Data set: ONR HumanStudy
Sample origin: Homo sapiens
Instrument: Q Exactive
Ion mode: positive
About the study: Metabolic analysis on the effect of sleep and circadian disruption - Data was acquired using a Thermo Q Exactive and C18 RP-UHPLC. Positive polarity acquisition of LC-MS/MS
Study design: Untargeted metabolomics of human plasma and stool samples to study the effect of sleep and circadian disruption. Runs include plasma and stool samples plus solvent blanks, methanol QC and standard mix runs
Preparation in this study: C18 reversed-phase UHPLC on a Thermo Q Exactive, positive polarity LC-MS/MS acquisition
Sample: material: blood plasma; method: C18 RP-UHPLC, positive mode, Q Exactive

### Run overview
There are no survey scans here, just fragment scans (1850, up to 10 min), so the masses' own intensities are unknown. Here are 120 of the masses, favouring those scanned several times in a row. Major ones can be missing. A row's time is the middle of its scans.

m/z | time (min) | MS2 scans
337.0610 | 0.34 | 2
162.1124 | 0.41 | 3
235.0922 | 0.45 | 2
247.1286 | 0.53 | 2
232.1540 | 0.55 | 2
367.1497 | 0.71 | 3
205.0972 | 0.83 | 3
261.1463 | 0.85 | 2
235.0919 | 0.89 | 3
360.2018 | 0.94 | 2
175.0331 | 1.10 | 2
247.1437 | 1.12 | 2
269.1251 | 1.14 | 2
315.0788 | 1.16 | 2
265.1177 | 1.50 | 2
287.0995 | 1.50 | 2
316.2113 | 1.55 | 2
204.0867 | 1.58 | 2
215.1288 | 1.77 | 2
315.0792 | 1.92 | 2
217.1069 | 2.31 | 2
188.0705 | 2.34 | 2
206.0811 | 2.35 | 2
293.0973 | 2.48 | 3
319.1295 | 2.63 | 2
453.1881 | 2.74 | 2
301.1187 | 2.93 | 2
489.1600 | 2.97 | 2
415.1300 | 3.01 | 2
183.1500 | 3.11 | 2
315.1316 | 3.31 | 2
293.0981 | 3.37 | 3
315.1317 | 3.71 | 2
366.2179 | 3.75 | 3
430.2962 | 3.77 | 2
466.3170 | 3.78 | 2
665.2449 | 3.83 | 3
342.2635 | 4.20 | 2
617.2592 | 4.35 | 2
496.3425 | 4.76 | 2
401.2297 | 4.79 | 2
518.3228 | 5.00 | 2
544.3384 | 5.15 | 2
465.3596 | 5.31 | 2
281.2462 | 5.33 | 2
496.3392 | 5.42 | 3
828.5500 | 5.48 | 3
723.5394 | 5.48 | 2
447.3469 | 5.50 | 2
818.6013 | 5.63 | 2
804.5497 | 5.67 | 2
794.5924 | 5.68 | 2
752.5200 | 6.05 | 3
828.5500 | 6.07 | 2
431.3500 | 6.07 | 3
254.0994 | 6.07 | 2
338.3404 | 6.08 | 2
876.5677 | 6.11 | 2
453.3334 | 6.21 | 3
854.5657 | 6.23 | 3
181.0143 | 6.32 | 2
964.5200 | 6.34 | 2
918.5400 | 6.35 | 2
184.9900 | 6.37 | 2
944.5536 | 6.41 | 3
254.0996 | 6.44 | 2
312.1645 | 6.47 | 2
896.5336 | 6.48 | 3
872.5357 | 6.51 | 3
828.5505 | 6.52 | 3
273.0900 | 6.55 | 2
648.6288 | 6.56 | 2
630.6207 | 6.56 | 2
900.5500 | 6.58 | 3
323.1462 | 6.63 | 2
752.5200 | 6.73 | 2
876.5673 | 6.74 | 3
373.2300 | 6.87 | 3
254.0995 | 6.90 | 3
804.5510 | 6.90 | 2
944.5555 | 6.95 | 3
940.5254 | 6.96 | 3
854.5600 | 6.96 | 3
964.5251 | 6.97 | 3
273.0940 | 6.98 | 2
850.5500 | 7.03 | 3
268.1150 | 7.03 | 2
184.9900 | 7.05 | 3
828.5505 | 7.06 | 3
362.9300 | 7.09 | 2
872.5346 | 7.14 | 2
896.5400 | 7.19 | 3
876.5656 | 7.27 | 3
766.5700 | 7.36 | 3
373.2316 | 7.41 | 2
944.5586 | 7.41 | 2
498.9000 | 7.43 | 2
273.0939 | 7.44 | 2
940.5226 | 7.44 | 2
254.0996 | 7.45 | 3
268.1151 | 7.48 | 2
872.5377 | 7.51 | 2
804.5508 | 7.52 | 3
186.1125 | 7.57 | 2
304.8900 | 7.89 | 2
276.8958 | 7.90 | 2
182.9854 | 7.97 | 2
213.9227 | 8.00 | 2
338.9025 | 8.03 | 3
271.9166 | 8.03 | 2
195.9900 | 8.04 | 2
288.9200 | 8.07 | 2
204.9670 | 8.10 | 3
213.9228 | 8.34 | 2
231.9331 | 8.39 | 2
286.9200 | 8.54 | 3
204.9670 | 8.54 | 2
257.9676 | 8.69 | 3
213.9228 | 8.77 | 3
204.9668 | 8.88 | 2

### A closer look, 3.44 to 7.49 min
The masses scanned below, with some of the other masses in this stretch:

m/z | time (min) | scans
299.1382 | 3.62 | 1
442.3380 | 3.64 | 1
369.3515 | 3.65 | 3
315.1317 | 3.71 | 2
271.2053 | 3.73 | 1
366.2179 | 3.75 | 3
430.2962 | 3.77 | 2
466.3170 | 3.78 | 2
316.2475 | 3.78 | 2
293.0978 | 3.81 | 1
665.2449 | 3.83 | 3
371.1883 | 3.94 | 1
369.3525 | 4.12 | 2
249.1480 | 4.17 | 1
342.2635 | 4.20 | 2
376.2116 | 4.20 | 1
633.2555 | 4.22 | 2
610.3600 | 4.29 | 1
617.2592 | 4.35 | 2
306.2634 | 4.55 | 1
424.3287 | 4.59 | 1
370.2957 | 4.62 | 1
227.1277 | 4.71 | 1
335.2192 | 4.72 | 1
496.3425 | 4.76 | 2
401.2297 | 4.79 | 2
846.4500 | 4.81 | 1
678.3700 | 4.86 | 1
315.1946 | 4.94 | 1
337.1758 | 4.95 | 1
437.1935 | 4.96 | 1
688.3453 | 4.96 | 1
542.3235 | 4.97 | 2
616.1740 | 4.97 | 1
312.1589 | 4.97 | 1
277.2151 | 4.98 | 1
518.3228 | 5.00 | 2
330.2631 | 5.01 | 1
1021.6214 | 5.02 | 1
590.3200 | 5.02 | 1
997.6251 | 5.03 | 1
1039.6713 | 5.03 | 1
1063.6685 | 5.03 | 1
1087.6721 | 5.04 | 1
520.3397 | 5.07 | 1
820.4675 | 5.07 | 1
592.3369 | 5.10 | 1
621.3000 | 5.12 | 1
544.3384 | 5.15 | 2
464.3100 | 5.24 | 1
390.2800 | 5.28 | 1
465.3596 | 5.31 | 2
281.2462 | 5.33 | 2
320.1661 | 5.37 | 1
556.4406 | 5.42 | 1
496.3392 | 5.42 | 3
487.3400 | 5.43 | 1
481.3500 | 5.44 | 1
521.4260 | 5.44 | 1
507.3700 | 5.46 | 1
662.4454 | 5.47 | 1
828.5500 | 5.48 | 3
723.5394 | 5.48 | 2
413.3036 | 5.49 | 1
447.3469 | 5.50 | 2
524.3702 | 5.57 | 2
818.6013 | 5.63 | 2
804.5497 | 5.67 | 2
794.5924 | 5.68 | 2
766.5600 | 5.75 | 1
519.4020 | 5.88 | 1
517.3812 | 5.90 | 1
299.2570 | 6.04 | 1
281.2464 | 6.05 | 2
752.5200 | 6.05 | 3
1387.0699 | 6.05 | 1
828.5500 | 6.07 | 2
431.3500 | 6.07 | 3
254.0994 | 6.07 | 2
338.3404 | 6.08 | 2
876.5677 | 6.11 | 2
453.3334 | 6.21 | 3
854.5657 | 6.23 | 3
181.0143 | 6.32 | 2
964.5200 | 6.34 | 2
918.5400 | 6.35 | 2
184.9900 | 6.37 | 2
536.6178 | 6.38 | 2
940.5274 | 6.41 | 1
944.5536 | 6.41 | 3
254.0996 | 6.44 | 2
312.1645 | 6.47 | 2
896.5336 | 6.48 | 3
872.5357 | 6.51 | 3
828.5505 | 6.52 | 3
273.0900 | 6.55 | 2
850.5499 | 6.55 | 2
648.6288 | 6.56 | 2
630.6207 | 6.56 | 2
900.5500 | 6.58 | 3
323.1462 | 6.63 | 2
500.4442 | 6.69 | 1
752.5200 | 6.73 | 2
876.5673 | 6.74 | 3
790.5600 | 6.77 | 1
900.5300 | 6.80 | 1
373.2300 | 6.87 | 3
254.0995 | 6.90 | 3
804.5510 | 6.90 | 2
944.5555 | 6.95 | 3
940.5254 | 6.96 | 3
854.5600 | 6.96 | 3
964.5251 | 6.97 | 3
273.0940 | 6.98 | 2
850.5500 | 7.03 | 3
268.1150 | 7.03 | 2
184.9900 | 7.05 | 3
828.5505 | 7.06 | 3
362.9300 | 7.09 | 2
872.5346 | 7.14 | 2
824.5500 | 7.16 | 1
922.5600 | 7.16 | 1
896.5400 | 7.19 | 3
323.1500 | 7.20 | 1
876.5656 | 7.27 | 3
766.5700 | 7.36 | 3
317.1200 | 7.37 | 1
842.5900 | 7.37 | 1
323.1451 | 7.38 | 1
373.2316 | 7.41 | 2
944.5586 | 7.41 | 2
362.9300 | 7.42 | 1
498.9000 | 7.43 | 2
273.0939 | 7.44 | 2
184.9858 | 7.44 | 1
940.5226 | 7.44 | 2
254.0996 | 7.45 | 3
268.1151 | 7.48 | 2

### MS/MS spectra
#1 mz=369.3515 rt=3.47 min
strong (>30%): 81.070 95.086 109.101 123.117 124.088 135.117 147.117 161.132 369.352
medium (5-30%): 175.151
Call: Ion formula C27H45+; adduct and structure open. Confidence 1.00. Class: Steroids and steroid derivatives.
Annotated peaks:
81.070: C6H9+
95.086: C7H11+
109.101: C8H13+
123.117: C9H15+
135.117: C10H15+
147.117: C11H15+
161.132: C12H17+
369.352: C27H45+ precursor

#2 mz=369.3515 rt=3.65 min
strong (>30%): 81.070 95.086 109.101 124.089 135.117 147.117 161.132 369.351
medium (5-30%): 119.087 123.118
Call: Ion formula C27H45+; adduct and structure open. Confidence 1.00. Class: Steroids and steroid derivatives.
Annotated peaks:
81.070: C6H9+
95.086: C7H11+
109.101: C8H13+
135.117: C10H15+
147.117: C11H15+
161.132: C12H17+
369.351: C27H45+ precursor

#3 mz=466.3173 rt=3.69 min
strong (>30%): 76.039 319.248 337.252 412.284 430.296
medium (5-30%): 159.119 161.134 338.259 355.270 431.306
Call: [M+H]+ of C26H43NO6. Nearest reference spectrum glycohyocholic acid, CC(CCC(=O)NCC(=O)O)C1CCC2C3C(O)C(O)C4CC(O)CCC4(C)C3CCC12C; the fit is partial, so an isomer is as likely.
Annotated peaks:
76.039: C2H6NO2+
337.252: C24H33O+
338.259: C24H34O+•
412.284: C26H38NO3+ loss of 3 H2O

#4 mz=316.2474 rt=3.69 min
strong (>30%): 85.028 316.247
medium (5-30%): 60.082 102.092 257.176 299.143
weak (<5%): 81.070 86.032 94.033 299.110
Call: CAR 10:0, C17H33NO4, [M+H]+ (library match). The spectrum gives chain length, not branching or attachment site. Class: acylcarnitine.
Annotated peaks:
60.082: C3H10N+
81.070: C6H9+
85.028: C4H5O2+
257.176: C14H25O4+ loss of C3H9N
316.247: C17H34NO4+ precursor

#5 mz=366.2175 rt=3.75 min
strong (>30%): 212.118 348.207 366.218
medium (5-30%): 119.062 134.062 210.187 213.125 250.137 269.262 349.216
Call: Likely formula C22H27N3O2 ([M+H]+, ion C22H28N3O2+). Confidence 0.71.
Ranked candidates for C22H27N3O2 [M+H]+:
CC(=O)CCCCCCC(=O)NC(=Nc1ccccc1)Nc1ccccc1 (in silico) 0.18
not listed 0.82
Annotated peaks:
212.118: C13H14N3+
213.125: C13H15N3+•
250.137: C18H18O+•
348.207: C22H26N3O+ loss of H2O
349.216: C22H27N3O+•
366.218: C22H28N3O2+ precursor

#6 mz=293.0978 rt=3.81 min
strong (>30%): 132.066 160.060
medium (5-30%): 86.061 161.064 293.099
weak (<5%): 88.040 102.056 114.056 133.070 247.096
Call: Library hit: EDTA; C10H16N2O8; [M+H]+; O=C(O)CN(CCN(CC(=O)O)CC(=O)O)CC(=O)O. Class: Organic acids and derivatives > Carboxylic acids and derivatives.
Annotated peaks:
86.061: C4H8NO+
88.040: C3H6NO2+
102.056: C4H8NO2+
114.056: C5H8NO2+
132.066: C5H10NO3+
160.060: C6H10NO4+ (*CCN(CC(=O)O)CC(=O)O)
293.099: C10H17N2O8+ precursor

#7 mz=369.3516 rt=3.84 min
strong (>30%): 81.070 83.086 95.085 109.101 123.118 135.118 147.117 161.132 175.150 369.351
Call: Ion formula C27H45+; adduct and structure open. Confidence 1.00. Class: Steroids and steroid derivatives.
Annotated peaks:
81.070: C6H9+
83.086: C6H11+
95.085: C7H11+
109.101: C8H13+
147.117: C11H15+
161.132: C12H17+
369.351: C27H45+ precursor

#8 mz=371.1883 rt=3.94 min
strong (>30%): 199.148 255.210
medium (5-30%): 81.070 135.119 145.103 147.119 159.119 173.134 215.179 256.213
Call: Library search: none. Formula: undetermined. By mass alone: 81.070 C6H9+.

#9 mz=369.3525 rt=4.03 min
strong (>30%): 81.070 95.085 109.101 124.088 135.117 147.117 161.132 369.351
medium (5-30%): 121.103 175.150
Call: Ion formula C27H45+; adduct and structure open. Confidence 1.00. Class: Steroids and steroid derivatives.
Annotated peaks:
81.070: C6H9+
95.085: C7H11+
109.101: C8H13+
135.117: C10H15+
147.117: C11H15+
161.132: C12H17+
369.351: C27H45+ precursor

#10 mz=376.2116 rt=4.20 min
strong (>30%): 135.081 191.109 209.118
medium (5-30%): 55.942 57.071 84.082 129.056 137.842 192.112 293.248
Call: Likely Bisphenol A (2,3-dihydroxypropyl) glycidyl ether, CC(C)(c1ccc(OCC(O)CO)cc1)c1ccc(OCC2CO2)cc1 (C21H26O5, [M+NH4]+). Confidence 0.86. Class: Benzene and substituted derivatives.
Ranked candidates for C21H26O5 [M+NH4]+:
Bisphenol A (2,3-dihydroxypropyl) glycidyl ether, CC(C)(c1ccc(OCC(O)CO)cc1)c1ccc(OCC2CO2)cc1 0.86
not listed 0.14
Annotated peaks:
57.071: C4H9+
135.081: C9H11O+
209.118: C12H17O3+ (*C(C)(C)c1ccc(OCC(O)CO)cc1)

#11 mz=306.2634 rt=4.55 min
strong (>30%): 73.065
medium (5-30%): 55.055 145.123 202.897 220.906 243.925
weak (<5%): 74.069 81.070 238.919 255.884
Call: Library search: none. Candidate ion formulas, none certain: C16H36NO4+, score 0.68. If C16H36NO4+: fragment formulas: 145.123 C8H17O2+, 73.065 C4H9O+, 55.055 C4H7+.

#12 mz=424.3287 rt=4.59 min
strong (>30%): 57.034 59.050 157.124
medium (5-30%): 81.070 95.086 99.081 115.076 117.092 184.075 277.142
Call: [M+NH4]+ of C21H42O7; best candidate, uncertain: C=CCOCC(C)OCC(C)OCC(C)OCC(C)OCC(C)OCC(C)O. Confidence 0.59. Class: Organooxygen compounds.
Ranked candidates for C21H42O7 [M+NH4]+:
C=CCOCC(C)OCC(C)OCC(C)OCC(C)OCC(C)OCC(C)O 0.59
C=CCOC(C)COC(C)COC(C)COC(C)COC(C)COC(C)CO (in silico) 0.03
not listed 0.38
Annotated peaks:
57.034: C3H5O+
59.050: C3H7O+
81.070: C6H9+
95.086: C7H11+
99.081: C6H11O+
115.076: C6H11O2+
117.092: C6H13O2+

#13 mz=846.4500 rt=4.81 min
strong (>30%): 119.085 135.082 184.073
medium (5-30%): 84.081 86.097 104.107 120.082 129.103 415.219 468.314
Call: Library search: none. Formula: undetermined. By mass alone: 119.085 C9H11+, 104.107 C5H14NO+, 86.097 C5H12N+, 84.081 C5H10N+.

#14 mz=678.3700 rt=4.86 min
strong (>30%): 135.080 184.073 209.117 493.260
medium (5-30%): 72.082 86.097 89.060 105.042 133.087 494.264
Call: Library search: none. Formula: undetermined. By mass alone: 89.060 C4H9O2+, 86.097 C5H12N+, 72.082 C4H10N+.

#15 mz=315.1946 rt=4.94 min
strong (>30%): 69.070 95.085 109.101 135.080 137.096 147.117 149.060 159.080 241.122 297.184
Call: [M+H]+ of C20H26O3; best candidate, uncertain: 4-Oxoretinoic acid, CC(C=CC1=C(C)C(=O)CCC1(C)C)=CC=CC(C)=CC(=O)O. Confidence 0.55. Class: Prenol lipids.
Ranked candidates for C20H26O3 [M+H]+:
4-Oxoretinoic acid, CC(C=CC1=C(C)C(=O)CCC1(C)C)=CC=CC(C)=CC(=O)O 0.55
DACP analog of retinoic acid, CC(=O)C1=C(C=CC(C)=CC=CC(C)=CC(=O)O)C(C)(C)CC1 0.03
not listed 0.42
Annotated peaks:
69.070: C5H9+
95.085: C7H11+
109.101: C8H13+
135.080: C9H11O+
137.096: C9H13O+
147.117: C11H15+
149.060: C9H9O2+
159.080: C11H11O+
241.122: C16H17O2+ loss of C4H10O
297.184: C20H25O2+ loss of H2O

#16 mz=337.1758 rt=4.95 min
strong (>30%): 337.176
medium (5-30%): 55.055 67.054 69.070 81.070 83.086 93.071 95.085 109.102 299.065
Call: Comes out with scan 15, and the two masses fit one molecule, C20H26O3, as [M+H]+ there and [M+Na]+ here. Without that clue: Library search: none. Candidate ion formulas, none certain: C17H25N2O5+, score 0.32. By mass alone: 95.085 C7H11+, 93.071 C7H9+, 83.086 C6H11+, 81.070 C6H9+, 69.070 C5H9+, 67.054 C5H7+, 55.055 C4H7+.

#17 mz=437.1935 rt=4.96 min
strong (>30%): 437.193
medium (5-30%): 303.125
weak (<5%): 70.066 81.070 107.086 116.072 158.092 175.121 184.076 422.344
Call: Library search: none. Formula: undetermined. By mass alone: 107.086 C8H11+, 81.070 C6H9+, 70.066 C4H8N+.

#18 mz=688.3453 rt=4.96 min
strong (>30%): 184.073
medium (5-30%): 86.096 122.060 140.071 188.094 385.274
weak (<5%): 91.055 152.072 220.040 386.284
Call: Likely formula C33H54NO12P ([M+H]+, ion C33H55NO12P+). A better scan would help confirm this. Confidence 0.79.
Ranked candidates for C33H54NO12P [M+H]+:
CCC=CCC=CCC=CCC=CCC=CCC=CCCC(=O)OCC(O)COP(=O)(O)OCCNCC1(O)OCC(O)C(O)C1O 0.26
CCC=CCC=CCC=CCC=CCC=CCC=CCCC(=O)OC(CO)COP(=O)(O)OCCNCC1(O)OCC(O)C(O)C1O 0.21
not listed 0.53
Annotated peaks:
86.096: C5H12N+
91.055: C7H7+
122.060: C7H8NO+
140.071: C7H10NO2+
184.073: C5H15NO4P+
386.284: C21H41NO3P+

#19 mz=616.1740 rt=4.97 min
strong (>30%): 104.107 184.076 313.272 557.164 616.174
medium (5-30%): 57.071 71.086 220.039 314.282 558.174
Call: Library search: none. Formula: undetermined. By mass alone: 104.107 C5H14NO+, 71.086 C5H11+, 57.071 C4H9+.

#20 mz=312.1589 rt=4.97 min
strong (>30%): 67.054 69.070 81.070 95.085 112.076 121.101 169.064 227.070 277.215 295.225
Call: Ion formula probably C19H22NO3+. A better scan would help confirm this. Confidence 0.76.
Annotated peaks:
67.054: C5H7+
69.070: C5H9+
81.070: C6H9+
95.085: C7H11+
112.076: C6H10NO+
121.101: C9H13+
169.064: C12H9O+
227.070: C14H11O3+ loss of C5H11N

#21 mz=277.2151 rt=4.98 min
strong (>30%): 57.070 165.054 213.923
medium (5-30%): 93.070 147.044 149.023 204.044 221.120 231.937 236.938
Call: Ion formula probably C18H29O2+. A better scan would help confirm this. Some main peaks are unassigned, so the spectrum may be mixed.

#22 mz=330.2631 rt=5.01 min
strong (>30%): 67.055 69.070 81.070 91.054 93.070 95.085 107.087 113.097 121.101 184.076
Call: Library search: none. Candidate ion formulas, none certain: C18H36NO4+, score 0.58. If C18H36NO4+: assigned ions: 121.101 C9H13+, 107.087 C8H11+, 95.085 C7H11+, 93.070 C7H9+, 91.054 C7H7+, 81.070 C6H9+, 69.070 C5H9+, 67.055 C5H7+.

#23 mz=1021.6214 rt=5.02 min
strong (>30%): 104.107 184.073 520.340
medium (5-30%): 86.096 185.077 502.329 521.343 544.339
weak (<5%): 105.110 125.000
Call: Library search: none. Formula: undetermined. By mass alone: 104.107 C5H14NO+, 86.096 C5H12N+.

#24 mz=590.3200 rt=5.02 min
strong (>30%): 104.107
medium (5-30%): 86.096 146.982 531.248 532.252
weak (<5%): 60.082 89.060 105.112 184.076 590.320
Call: Tentatively the lipid LPC 22:6 (C30H50NO7P, [M+Na]+). Confidence 0.69.
Annotated peaks:
86.096: C5H12N+
104.107: C5H14NO+
146.982: C2H5NaO4P+
531.248: C27H41NaO7P+ loss of C3H9N
590.320: C30H50NNaO7P+ precursor

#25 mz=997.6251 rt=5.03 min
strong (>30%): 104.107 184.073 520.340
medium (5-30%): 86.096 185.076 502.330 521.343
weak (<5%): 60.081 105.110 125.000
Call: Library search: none. Formula: undetermined. By mass alone: 104.107 C5H14NO+, 86.096 C5H12N+.

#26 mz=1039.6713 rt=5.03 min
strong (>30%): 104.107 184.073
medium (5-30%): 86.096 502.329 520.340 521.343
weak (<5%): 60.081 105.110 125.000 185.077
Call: Ion formula probably C52H101N2O14P2+. Confidence 0.84. Class: Glycerophospholipids.
Annotated peaks:
60.081: C3H10N+
86.096: C5H12N+
104.107: C5H14NO+
125.000: C2H6O4P+
184.073: C5H15NO4P+

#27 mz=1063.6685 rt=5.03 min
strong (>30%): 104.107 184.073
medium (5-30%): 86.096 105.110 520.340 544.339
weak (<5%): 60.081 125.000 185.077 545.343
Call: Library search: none. Formula: undetermined. By mass alone: 104.107 C5H14NO+, 86.096 C5H12N+.

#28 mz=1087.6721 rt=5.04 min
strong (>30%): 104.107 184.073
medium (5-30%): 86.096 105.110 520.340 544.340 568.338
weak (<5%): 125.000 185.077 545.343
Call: Ion formula probably C56H101N2O14P2+. Confidence 0.59.
Annotated peaks:
86.096: C5H12N+
104.107: C5H14NO+
125.000: C2H6O4P+
184.073: C5H15NO4P+

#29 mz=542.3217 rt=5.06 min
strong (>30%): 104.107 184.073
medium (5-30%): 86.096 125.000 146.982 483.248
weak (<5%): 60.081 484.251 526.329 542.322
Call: Probably LPC 20:5, C28H48NO7P, as [M+H]+. Confidence 0.80.
Annotated peaks:
60.081: C3H10N+
86.096: C5H12N+
104.107: C5H14NO+
125.000: C2H6O4P+
184.073: C5H15NO4P+
483.248: C25H40O7P+ loss of C3H9N
542.322: C28H49NO7P+ precursor

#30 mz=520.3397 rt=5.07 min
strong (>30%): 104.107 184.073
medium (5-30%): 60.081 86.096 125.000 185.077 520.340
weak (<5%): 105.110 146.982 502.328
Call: Likely formula C26H50NO7P ([M+H]+, ion C26H51NO7P+). Confidence 0.96. Class: Glycerophospholipids.
Annotated peaks:
60.081: C3H10N+
86.096: C5H12N+
104.107: C5H14NO+
125.000: C2H6O4P+
184.073: C5H15NO4P+
502.328: C26H49NO6P+ loss of H2O
520.340: C26H51NO7P+ precursor

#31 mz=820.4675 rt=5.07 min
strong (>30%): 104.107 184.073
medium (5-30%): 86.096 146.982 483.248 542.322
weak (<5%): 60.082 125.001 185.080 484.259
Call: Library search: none. Formula: undetermined. By mass alone: 104.107 C5H14NO+, 86.096 C5H12N+.

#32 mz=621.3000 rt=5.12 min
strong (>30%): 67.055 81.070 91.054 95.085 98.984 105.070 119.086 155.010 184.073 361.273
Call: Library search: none. Formula: undetermined. By mass alone: 119.086 C9H11+, 105.070 C8H9+, 95.085 C7H11+, 91.054 C7H7+, 81.070 C6H9+, 67.055 C5H7+.

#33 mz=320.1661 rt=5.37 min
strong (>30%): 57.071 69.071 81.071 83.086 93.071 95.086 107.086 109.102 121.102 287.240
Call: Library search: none. Candidate ion formulas, none certain: C21H22NO2+, score 0.21. By mass alone: 109.102 C8H13+, 107.086 C8H11+, 95.086 C7H11+, 93.071 C7H9+, 83.086 C6H11+, 81.071 C6H9+, 69.071 C5H9+, 57.071 C4H9+.

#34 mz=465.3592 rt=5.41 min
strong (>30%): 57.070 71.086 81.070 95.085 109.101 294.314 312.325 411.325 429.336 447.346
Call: Ion formula probably C28H49O5+. A better scan would help confirm this. Confidence 0.86.
Annotated peaks:
57.070: C4H9+
71.086: C5H11+
81.070: C6H9+
95.085: C7H11+
109.101: C8H13+
411.325: C28H43O2+ loss of 3 H2O
429.336: C28H45O3+ loss of 2 H2O
447.346: C28H47O4+ loss of H2O

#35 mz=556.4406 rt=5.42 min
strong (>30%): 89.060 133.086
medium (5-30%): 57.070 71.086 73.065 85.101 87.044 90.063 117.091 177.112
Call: Likely Octaethylene glycol monododecyl ether, CCCCCCCCCCCCOCCOCCOCCOCCOCCOCCOCCOCCO or a close isomer (C28H58O9, [M+NH4]+). Confidence 0.73.
Annotated peaks:
57.070: C4H9+
71.086: C5H11+
73.065: C4H9O+
85.101: C6H13+
87.044: C4H7O2+
89.060: C4H9O2+
117.091: C6H13O2+
133.086: C6H13O3+
177.112: C8H17O4+

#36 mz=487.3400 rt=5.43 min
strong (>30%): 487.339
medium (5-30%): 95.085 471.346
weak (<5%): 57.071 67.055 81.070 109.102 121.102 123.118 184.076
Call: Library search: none. Formula: undetermined. By mass alone: 109.102 C8H13+, 95.085 C7H11+, 81.070 C6H9+, 67.055 C5H7+, 57.071 C4H9+.

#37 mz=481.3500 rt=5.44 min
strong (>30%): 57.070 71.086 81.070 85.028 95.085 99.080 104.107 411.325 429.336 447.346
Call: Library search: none. Formula: undetermined. By mass alone: 104.107 C5H14NO+, 95.085 C7H11+, 85.028 C4H5O2+, 81.070 C6H9+, 71.086 C5H11+, 57.070 C4H9+.

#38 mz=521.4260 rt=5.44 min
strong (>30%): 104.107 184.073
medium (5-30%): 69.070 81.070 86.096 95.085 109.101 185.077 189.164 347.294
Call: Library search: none. Formula: undetermined. By mass alone: 109.101 C8H13+, 104.107 C5H14NO+, 95.085 C7H11+, 86.096 C5H12N+, 81.070 C6H9+, 69.070 C5H9+.

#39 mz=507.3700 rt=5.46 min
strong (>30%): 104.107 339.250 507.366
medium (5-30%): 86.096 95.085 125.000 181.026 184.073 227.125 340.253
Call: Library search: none. Formula: undetermined. By mass alone: 104.107 C5H14NO+, 95.085 C7H11+, 86.096 C5H12N+.

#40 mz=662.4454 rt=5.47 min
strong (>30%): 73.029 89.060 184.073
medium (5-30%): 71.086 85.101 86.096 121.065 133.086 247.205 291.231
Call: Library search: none. Formula: undetermined. By mass alone: 89.060 C4H9O2+, 86.096 C5H12N+, 85.101 C6H13+, 73.029 C3H5O2+, 71.086 C5H11+.

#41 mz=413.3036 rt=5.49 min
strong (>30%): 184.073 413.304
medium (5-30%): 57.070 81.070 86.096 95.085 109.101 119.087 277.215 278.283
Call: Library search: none. Formula: undetermined. By mass alone: 109.101 C8H13+, 95.085 C7H11+, 86.096 C5H12N+, 81.070 C6H9+, 57.070 C4H9+.

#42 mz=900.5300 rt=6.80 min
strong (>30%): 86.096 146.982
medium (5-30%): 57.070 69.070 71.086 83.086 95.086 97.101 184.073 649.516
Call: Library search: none. Formula: undetermined. By mass alone: 97.101 C7H13+, 95.086 C7H11+, 86.096 C5H12N+, 83.086 C6H11+, 71.086 C5H11+, 69.070 C5H9+, 57.070 C4H9+.

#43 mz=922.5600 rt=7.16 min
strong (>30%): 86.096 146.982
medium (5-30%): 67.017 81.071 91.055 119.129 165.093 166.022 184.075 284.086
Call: Ion formula probably C51H82NNaO10P+. Another ion of the same compound would help confirm this. Confidence 0.71.
Annotated peaks:
67.017: C4H3O+
81.071: C6H9+
86.096: C5H12N+
91.055: C7H7+
146.982: C2H5NaO4P+
184.075: C12H10NO+
284.086: C7H20NNaO7P+

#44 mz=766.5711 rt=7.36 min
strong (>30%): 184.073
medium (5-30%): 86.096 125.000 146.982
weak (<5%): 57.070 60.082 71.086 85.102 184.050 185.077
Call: Ion formula probably C44H81NO7P+. Confidence 0.79. Class: Glycerophospholipids.
Annotated peaks:
86.096: C5H12N+
125.000: C2H6O4P+
184.073: C5H15NO4P+

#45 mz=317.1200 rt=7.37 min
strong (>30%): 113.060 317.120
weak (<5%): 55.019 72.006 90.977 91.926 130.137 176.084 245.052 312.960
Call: Ion formula probably C12H22NaO8+. Another ion of the same compound would help confirm this. Confidence 0.83.
Annotated peaks:
55.019: C3H3O+
113.060: C6H9O2+
317.120: C12H22NaO8+ precursor

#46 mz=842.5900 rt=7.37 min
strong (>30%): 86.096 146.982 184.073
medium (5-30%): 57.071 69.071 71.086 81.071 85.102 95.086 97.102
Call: Tentatively the lipid PC 38:4;O2 (C46H84NO10P, [M+H]+). Confidence 0.56.
Annotated peaks:
57.071: C4H9+
69.071: C5H9+
71.086: C5H11+
81.071: C6H9+
85.102: C6H13+
86.096: C5H12N+
95.086: C7H11+
97.102: C7H13+
184.073: C5H15NO4P+

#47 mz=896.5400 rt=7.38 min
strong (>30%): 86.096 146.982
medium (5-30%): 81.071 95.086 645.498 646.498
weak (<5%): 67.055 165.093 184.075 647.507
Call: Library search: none. Formula: undetermined. By mass alone: 95.086 C7H11+, 86.096 C5H12N+, 81.071 C6H9+.

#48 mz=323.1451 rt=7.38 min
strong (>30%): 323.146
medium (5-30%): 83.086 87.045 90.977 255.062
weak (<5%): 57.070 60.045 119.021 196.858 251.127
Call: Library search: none. Formula: undetermined. By mass alone: 87.045 C4H7O2+, 83.086 C6H11+, 60.045 C2H6NO+, 57.070 C4H9+.

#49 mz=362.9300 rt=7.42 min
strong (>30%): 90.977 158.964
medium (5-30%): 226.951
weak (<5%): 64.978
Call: Likely salt cluster ion. Confidence 0.97.

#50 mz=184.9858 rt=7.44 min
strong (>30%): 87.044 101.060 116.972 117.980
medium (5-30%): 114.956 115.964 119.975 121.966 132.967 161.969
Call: Likely inorganic or metal-containing ion. Confidence 0.80.

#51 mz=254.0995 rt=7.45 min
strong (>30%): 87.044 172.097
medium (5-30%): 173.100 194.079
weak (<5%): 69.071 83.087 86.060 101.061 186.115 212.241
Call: [M+Na]+ of C10H17NO5; best candidate, uncertain: 2-[acetyl(2-acetyloxyethyl)amino]ethyl acetate, CC(=O)OCCN(CCOC(C)=O)C(C)=O. Confidence 0.65.
Ranked candidates for C10H17NO5 [M+Na]+:
2-[acetyl(2-acetyloxyethyl)amino]ethyl acetate, CC(=O)OCCN(CCOC(C)=O)C(C)=O 0.65
not listed 0.35
Annotated peaks:
87.044: C4H7O2+
172.097: C8H14NO3+ loss of C2H3NaO2
194.079: C8H13NNaO3+ loss of C2H4O2

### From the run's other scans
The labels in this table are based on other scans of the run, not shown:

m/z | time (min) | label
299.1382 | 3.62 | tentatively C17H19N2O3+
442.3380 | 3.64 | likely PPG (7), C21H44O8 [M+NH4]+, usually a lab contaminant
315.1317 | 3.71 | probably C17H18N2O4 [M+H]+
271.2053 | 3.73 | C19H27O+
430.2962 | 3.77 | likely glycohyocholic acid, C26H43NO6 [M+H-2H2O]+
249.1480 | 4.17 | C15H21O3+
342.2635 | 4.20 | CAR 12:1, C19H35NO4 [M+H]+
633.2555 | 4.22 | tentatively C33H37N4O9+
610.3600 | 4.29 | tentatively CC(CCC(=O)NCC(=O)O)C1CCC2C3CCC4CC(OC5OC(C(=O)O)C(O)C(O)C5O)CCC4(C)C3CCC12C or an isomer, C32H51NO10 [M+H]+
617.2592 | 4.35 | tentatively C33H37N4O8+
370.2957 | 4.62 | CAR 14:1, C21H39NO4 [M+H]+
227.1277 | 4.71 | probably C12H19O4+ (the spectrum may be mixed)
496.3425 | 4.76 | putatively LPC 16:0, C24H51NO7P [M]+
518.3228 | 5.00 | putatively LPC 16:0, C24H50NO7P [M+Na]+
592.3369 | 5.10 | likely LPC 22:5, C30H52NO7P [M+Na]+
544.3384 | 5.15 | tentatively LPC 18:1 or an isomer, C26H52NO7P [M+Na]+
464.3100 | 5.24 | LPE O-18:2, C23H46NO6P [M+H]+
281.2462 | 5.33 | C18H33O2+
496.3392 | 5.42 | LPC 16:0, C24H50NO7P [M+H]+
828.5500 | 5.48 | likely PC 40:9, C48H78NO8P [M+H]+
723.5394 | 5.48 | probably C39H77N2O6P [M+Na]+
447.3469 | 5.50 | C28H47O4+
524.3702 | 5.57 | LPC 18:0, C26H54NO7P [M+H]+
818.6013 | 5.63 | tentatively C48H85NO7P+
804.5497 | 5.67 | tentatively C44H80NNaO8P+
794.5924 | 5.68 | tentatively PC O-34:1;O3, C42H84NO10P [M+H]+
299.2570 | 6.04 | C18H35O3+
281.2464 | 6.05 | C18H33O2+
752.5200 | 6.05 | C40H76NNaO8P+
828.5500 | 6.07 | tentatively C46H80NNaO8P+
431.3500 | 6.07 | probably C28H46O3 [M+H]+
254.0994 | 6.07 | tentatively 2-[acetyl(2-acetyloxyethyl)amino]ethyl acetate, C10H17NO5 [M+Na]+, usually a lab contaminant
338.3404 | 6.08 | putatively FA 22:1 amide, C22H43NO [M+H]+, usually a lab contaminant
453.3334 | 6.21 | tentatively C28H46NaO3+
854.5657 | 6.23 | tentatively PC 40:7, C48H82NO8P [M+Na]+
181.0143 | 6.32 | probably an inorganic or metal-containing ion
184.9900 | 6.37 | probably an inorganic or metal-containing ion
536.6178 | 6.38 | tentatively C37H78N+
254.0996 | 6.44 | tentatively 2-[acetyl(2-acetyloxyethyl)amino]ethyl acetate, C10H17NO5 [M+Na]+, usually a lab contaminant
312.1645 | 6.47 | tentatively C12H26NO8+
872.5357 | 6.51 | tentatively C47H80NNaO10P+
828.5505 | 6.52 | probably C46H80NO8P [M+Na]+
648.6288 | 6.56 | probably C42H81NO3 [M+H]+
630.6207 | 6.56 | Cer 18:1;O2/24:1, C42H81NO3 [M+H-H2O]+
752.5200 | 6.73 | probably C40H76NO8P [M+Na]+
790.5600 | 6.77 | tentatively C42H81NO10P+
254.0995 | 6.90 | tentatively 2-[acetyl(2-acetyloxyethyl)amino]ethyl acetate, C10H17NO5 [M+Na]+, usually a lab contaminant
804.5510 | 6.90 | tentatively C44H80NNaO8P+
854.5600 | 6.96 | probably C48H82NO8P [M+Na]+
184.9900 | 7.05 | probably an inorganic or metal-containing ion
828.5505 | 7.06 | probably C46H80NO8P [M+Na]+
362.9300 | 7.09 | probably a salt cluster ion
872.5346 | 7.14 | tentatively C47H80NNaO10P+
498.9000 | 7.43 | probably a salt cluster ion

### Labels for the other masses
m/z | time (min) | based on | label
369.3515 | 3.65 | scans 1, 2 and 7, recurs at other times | C27H45+ (perhaps background, or a peak's tail)
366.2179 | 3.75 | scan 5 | probably C22H27N3O2 [M+H]+
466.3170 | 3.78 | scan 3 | tentatively glycohyocholic acid or an isomer, C26H43NO6 [M+H]+
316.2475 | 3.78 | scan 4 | putatively CAR 10:0, C17H33NO4 [M+H]+
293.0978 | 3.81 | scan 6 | putatively EDTA, C10H16N2O8 [M+H]+, usually a lab contaminant
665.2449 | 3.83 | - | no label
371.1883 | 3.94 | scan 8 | no label
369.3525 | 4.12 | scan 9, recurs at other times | C27H45+ (perhaps background, or a peak's tail)
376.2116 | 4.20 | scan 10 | likely Bisphenol A (2,3-dihydroxypropyl) glycidyl ether, C21H26O5 [M+NH4]+, usually a lab contaminant
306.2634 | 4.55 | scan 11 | no label
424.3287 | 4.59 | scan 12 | tentatively C=CCOCC(C)OCC(C)OCC(C)OCC(C)OCC(C)OCC(C)O, C21H42O7 [M+NH4]+, usually a lab contaminant
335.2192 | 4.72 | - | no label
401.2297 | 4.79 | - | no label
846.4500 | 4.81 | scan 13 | no label
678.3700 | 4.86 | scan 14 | no label
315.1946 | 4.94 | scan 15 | tentatively 4-Oxoretinoic acid, C20H26O3 [M+H]+
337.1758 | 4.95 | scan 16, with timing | probably [M+Na]+ of the molecule that gives 315.1946 (tentatively 4-Oxoretinoic acid)
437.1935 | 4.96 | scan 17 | no label
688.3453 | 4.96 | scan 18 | probably C33H54NO12P [M+H]+
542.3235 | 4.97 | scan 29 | likely LPC 20:5, C28H48NO7P [M+H]+
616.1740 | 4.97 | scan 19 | no label
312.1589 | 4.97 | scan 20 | tentatively C19H22NO3+
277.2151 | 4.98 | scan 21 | tentatively C18H29O2+ (the spectrum may be mixed)
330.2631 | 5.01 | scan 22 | no label
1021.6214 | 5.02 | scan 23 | no label
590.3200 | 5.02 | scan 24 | tentatively LPC 22:6, C30H50NO7P [M+Na]+
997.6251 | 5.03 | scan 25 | no label
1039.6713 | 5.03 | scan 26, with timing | probably [2M+H]+ of the molecule that gives 520.3397 (C26H50NO7P)
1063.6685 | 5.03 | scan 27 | no label
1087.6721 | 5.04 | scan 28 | tentatively C56H101N2O14P2+
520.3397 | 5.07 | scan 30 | probably C26H50NO7P [M+H]+
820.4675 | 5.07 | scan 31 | no label
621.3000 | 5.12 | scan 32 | no label
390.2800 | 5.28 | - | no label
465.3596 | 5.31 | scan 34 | tentatively C28H49O5+
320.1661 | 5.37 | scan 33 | no label
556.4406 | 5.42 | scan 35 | likely Octaethylene glycol monododecyl ether or an isomer, C28H58O9 [M+NH4]+, usually a lab contaminant
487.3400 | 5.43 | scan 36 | no label
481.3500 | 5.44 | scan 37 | no label
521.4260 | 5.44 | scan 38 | no label
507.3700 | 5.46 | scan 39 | no label
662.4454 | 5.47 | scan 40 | no label
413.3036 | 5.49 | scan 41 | no label
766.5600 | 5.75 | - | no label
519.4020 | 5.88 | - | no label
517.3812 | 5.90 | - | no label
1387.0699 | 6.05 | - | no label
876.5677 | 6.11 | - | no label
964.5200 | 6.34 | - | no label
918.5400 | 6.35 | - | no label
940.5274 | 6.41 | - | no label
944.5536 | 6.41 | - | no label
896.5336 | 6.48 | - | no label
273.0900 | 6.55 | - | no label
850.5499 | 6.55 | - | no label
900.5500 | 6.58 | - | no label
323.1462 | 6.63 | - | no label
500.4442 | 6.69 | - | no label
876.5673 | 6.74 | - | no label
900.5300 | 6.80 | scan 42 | no label
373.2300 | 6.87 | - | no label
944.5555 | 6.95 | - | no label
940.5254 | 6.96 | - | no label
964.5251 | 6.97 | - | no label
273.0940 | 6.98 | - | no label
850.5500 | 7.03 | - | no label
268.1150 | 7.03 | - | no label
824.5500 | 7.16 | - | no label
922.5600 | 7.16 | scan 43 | tentatively C51H82NNaO10P+
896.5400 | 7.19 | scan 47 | no label
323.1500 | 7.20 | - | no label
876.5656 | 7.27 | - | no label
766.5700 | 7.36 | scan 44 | tentatively C44H81NO7P+
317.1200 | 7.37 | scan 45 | tentatively C12H22NaO8+
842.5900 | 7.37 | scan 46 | tentatively PC 38:4;O2, C46H84NO10P [M+H]+
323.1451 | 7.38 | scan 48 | no label
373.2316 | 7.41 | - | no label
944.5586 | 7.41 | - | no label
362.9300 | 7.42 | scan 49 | probably a salt cluster ion
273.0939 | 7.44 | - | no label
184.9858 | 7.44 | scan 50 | probably an inorganic or metal-containing ion
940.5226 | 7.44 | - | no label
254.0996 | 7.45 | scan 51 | tentatively 2-[acetyl(2-acetyloxyethyl)amino]ethyl acetate, C10H17NO5 [M+Na]+, usually a lab contaminant
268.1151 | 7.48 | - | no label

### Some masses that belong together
- At 4.94 min, 2 masses probably come from one molecule, tentatively 4-Oxoretinoic acid (C20H26O3): 315.1946 [M+H]+ and 337.1758 [M+Na]+.
- At 5.07 min, 2 masses probably come from one molecule, C26H50NO7P: 520.3397 [M+H]+ and 1039.6713 [2M+H]+.